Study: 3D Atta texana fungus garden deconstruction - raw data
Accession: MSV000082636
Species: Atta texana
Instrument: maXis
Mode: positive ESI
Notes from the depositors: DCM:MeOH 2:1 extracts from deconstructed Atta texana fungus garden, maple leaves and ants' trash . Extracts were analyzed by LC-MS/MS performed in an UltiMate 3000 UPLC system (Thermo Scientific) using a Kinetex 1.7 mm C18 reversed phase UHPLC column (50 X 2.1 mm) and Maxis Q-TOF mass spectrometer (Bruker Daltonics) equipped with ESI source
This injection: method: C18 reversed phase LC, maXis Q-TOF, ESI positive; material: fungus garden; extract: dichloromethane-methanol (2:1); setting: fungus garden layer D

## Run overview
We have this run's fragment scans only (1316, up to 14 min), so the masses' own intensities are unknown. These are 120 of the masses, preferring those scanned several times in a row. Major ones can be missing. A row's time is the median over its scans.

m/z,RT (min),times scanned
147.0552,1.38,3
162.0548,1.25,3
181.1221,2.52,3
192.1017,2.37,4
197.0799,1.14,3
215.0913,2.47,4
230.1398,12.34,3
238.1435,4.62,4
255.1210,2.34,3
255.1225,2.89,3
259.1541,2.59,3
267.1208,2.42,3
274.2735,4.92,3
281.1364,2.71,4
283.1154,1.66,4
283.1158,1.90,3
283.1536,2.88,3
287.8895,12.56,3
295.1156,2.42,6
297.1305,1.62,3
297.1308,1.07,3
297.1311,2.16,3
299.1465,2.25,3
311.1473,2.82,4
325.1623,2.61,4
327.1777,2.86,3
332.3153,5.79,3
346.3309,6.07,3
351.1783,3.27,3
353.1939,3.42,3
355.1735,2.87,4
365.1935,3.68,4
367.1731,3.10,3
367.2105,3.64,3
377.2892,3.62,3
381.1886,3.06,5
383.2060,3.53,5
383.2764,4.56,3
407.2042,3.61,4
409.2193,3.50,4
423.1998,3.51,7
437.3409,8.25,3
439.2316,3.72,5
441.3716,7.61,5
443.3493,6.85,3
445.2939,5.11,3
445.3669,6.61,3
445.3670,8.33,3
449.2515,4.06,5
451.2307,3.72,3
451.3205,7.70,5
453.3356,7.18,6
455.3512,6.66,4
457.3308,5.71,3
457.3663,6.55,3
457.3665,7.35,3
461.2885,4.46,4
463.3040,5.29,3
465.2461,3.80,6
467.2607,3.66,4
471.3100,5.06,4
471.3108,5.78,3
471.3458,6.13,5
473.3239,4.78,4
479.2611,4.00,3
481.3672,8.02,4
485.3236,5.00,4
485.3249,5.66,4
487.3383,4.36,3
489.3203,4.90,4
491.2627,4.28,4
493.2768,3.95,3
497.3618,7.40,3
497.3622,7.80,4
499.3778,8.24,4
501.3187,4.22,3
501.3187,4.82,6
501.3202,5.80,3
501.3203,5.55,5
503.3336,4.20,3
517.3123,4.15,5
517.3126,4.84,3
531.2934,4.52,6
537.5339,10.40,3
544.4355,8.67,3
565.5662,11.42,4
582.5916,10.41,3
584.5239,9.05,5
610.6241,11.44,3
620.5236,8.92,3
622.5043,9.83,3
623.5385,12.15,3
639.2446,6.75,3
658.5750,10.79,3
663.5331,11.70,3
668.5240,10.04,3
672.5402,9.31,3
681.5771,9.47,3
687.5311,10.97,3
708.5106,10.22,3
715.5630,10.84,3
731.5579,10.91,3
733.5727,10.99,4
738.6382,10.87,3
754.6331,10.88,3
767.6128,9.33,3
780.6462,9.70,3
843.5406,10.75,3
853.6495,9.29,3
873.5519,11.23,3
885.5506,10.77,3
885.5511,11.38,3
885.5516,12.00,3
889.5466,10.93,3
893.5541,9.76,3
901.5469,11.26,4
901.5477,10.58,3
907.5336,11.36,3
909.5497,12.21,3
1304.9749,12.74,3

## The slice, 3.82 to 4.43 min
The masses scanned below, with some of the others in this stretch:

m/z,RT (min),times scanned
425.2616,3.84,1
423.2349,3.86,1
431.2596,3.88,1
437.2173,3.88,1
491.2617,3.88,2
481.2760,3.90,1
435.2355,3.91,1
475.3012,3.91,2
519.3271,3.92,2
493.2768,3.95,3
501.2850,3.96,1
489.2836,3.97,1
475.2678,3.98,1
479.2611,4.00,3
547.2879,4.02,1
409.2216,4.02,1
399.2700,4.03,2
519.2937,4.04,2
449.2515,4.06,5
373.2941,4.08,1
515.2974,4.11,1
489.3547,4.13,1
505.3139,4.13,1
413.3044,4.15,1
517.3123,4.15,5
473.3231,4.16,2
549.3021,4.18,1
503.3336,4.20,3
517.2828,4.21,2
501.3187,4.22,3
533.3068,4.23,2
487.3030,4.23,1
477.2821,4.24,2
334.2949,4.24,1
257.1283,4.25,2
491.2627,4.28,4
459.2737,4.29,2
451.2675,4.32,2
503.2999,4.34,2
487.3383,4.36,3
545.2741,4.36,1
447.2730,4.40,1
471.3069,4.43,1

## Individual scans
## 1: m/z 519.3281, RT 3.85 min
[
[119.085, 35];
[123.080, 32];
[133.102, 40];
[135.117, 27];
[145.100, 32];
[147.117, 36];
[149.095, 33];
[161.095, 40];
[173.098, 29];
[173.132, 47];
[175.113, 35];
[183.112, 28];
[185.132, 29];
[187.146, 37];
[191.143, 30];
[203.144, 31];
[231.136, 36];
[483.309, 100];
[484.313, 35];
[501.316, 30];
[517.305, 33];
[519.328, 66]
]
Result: Losses from the precursor: H2O to 501.316, 2 H2O to 483.309. Tentative composition C28H48NaO7+. Estimated probability 0.60.

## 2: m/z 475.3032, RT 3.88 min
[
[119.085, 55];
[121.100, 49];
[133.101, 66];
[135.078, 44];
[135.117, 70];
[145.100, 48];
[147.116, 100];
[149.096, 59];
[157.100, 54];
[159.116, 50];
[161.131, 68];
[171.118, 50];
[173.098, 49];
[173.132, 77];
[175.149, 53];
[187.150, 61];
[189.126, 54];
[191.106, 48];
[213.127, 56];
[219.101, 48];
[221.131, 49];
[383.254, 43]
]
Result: C28H43O6+; most likely C28H42O6 as [M+H]+. No structure assigned.

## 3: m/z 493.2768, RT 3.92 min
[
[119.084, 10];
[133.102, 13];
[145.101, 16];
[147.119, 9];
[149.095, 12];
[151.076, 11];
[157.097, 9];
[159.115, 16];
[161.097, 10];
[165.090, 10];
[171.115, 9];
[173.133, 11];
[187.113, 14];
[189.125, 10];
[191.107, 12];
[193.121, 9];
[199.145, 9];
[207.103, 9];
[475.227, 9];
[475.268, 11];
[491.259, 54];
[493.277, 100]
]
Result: Losses from the precursor: H2O to 475.268. Tentative composition C25H42NaO8+. A better scan would help confirm this. Estimated probability 0.85.

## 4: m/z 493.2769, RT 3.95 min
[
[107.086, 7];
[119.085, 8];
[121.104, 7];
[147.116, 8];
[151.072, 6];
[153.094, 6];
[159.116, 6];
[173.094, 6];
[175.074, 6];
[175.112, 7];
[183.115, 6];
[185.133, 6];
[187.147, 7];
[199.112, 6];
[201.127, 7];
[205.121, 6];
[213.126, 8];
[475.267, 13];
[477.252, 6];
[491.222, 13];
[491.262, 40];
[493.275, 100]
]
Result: Losses from the precursor: H2O to 475.267. Tentative composition C25H42NaO8+. Estimated probability 0.82.

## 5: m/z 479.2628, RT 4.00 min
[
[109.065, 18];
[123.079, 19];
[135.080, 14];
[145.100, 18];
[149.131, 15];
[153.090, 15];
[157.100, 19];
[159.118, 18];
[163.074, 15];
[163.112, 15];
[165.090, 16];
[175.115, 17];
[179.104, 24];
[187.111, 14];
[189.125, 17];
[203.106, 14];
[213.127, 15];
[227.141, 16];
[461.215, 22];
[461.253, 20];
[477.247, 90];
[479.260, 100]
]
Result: Losses from the precursor: H2O to 461.253. Low-mass fragments fit 163.112 C11H15O+.

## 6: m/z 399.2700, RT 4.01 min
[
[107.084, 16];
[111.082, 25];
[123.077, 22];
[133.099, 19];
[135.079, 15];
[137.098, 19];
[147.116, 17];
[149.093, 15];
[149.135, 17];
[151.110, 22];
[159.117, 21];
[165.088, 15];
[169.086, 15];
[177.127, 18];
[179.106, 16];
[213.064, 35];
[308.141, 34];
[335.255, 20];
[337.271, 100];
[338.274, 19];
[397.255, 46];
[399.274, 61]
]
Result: Losses from the precursor: CH2O2 + H2O to 335.255. Tentative composition C20H40NaO6+. A better scan would help confirm this. Estimated probability 0.75.

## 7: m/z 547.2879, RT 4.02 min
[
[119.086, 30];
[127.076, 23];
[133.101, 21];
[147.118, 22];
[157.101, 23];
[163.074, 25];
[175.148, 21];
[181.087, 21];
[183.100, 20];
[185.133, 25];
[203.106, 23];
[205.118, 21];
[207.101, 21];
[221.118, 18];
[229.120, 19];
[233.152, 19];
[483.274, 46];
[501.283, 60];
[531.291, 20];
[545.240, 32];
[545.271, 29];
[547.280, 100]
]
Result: Losses from the precursor: CH2O2 to 501.283, CH2O2 + H2O to 483.274. Low-mass fragments fit 157.101 C12H13+, 127.076 C7H11O2+, 119.086 C9H11+.

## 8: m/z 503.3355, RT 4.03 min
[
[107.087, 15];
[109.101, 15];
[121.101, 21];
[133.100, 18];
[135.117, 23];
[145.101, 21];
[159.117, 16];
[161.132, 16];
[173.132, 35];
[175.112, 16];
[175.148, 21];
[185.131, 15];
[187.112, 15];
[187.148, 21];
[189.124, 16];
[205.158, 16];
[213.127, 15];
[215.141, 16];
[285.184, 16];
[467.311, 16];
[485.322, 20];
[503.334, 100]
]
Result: Composition C30H47O6+; not identified further. A better scan would help confirm this. Estimated probability 0.93.

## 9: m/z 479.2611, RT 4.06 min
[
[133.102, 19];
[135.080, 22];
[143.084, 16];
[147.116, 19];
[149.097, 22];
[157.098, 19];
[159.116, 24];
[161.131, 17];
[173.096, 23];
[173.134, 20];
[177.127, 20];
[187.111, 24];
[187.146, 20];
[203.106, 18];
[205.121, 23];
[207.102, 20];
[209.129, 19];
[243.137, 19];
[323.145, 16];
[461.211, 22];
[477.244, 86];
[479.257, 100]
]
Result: Low-mass fragments fit 159.116 C12H15+, 149.097 C10H13O+, 147.116 C11H15+. Tentative formulas, best first: C24H40NaO8+, score 0.23.

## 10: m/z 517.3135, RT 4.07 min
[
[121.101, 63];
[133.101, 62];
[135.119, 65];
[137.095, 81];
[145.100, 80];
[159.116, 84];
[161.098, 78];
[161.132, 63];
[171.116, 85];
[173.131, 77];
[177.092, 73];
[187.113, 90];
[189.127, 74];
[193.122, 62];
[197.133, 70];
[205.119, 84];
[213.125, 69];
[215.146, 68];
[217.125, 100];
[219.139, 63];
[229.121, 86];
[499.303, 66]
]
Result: Losses from the precursor: H2O to 499.303. Tentative composition C30H45O7+. A better scan would help confirm this. Estimated probability 0.84.

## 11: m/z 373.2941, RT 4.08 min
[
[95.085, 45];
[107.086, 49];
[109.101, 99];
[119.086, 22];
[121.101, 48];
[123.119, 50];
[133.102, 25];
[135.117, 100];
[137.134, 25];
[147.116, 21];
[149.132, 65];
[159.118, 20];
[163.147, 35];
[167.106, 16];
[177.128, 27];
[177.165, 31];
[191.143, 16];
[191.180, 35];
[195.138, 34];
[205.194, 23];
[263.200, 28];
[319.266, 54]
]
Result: C21H41O5+; most likely C21H40O5 as [M+H]+. No structure assigned. Estimated probability 0.93.

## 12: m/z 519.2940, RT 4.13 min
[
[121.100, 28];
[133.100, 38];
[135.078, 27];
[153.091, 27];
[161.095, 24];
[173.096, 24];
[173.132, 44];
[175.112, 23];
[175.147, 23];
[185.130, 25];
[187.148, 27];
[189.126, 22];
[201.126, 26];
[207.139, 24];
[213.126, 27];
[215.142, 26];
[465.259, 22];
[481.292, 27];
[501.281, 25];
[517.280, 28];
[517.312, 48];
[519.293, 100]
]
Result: Tentative composition C29H43O8+.

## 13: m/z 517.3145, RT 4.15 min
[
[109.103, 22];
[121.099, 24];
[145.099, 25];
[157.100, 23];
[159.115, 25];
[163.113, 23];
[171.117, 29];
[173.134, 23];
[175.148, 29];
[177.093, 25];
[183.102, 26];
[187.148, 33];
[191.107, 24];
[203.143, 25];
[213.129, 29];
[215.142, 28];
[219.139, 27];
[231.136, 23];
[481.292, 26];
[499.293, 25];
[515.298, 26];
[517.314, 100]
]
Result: Losses from the precursor: 2 H2O to 481.292. Tentative composition C30H45O7+.

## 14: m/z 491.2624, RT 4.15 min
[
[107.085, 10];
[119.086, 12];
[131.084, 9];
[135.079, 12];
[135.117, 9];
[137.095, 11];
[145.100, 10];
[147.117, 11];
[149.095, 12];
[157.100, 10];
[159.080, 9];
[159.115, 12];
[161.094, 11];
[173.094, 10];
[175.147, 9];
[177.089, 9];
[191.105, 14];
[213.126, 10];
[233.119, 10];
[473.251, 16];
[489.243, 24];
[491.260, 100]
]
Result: Losses from the precursor: H2O to 473.251. Tentative composition C25H40NaO8+. A better scan would help confirm this. Estimated probability 0.82.

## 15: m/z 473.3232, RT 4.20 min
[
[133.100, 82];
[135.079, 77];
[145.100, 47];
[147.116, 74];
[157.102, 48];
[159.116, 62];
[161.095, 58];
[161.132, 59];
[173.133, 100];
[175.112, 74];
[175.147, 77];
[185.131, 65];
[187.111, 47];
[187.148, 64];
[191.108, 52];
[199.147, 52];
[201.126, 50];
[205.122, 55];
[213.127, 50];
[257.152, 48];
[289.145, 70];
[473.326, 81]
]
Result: Tentative composition C29H45O5+. A better scan would help confirm this. Estimated probability 0.70.

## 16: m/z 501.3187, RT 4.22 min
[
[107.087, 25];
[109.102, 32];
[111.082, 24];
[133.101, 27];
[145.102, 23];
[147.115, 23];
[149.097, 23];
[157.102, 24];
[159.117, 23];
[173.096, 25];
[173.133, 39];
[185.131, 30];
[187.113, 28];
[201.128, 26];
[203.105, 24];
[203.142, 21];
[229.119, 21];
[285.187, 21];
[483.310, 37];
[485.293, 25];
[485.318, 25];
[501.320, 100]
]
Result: Tentative composition C30H45O6+. Estimated probability 0.60.

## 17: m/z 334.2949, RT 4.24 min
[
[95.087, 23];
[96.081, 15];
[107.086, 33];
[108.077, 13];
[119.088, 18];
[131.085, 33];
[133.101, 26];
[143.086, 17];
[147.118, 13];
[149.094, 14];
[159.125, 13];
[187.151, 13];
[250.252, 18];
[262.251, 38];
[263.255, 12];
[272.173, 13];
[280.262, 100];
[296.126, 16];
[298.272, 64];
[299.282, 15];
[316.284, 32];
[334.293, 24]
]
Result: Composition C18H40NO4+; not identified further. Estimated probability 0.94.

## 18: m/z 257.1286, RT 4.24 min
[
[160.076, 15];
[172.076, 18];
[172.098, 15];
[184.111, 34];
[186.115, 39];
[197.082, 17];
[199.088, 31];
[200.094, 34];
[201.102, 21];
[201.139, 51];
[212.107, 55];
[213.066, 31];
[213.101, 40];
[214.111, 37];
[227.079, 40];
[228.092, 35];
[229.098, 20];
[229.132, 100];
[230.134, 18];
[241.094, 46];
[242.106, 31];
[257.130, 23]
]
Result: Composition C15H17N2O2+; not identified further. Estimated probability 1.00.

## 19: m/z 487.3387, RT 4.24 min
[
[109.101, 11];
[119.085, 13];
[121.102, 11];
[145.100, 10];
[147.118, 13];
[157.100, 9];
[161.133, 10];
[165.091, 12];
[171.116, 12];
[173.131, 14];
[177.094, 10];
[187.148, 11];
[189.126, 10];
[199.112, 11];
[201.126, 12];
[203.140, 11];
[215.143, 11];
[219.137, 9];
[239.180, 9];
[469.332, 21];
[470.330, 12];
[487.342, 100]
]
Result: C30H47O5+; most likely C30H46O5 as [M+H]+. No structure assigned. A better scan would help confirm this. Estimated probability 0.74.
Chance of each structure for C30H46O5 [M+H]+: 11-Anhydro-16-oxoalisol A, CC(CC(O)C(O)C(C)(C)O)C1=C2C=CC3C4(C)CCC(=O)C(C)(C)C4CCC3(C)C2(C)CC1=O, p=17%; none of these, p=83%

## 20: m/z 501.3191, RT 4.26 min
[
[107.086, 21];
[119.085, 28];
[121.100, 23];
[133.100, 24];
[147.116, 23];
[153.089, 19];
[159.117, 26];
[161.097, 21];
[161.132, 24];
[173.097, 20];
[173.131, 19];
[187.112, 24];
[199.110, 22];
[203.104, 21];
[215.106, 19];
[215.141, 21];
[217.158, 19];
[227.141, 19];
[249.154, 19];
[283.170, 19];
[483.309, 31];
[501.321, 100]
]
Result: Losses from the precursor: H2O to 483.309. Tentative composition C30H45O6+. Estimated probability 0.66.

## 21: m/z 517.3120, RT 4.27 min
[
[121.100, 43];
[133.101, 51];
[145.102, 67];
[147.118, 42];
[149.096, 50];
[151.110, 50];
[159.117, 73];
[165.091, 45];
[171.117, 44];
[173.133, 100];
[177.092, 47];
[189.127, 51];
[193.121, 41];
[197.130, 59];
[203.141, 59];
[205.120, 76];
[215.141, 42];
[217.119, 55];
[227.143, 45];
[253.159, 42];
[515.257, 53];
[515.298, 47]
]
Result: Tentative composition C28H46NaO7+. Estimated probability 0.60.

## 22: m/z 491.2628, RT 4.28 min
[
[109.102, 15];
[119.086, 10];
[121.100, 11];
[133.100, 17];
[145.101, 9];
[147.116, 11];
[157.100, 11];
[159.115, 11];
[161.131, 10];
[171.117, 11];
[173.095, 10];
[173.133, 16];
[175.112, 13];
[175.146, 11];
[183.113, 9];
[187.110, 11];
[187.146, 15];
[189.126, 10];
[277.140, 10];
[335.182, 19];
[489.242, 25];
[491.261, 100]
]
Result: Tentative composition C27H39O8+. Estimated probability 0.84.

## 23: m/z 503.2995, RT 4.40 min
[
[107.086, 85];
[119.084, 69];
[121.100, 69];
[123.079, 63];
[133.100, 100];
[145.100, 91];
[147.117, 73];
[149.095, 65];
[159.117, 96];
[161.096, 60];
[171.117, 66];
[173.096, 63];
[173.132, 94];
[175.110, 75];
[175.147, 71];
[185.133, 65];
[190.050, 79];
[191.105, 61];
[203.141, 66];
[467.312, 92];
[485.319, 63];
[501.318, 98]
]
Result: Composition C29H43O7+; not identified further. Estimated probability 0.92.

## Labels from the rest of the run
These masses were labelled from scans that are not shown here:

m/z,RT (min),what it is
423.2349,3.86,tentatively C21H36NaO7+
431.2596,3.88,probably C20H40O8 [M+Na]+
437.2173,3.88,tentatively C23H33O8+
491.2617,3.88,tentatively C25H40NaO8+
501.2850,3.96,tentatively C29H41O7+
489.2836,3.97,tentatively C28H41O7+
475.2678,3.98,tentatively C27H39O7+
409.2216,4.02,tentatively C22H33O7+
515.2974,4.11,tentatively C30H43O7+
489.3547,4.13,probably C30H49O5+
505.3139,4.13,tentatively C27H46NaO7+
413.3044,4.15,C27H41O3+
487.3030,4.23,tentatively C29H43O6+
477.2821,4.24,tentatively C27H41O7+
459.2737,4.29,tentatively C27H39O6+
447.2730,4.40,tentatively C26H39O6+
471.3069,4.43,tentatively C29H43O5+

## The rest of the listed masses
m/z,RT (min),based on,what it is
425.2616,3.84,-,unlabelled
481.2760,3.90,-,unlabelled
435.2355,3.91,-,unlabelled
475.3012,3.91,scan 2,probably C28H42O6 [M+H]+
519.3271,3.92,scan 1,tentatively C28H48NaO7+
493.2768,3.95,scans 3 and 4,tentatively C25H42NaO8+
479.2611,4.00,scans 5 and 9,unlabelled
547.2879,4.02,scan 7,unlabelled
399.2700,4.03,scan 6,tentatively C20H40NaO6+
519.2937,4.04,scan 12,tentatively C29H43O8+
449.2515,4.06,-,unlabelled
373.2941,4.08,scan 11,probably C21H40O5 [M+H]+
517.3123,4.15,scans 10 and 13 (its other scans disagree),tentatively C30H45O7+
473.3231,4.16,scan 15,tentatively C29H45O5+
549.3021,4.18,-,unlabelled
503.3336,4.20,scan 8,probably C30H47O6+
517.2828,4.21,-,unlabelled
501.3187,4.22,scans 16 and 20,tentatively C30H45O6+
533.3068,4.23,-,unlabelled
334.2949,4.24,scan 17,C18H40NO4+
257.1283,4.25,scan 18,C15H17N2O2+
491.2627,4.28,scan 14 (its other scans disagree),tentatively C25H40NaO8+
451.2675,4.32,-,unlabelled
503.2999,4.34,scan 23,C29H43O7+
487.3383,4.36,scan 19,probably C30H46O5 [M+H]+
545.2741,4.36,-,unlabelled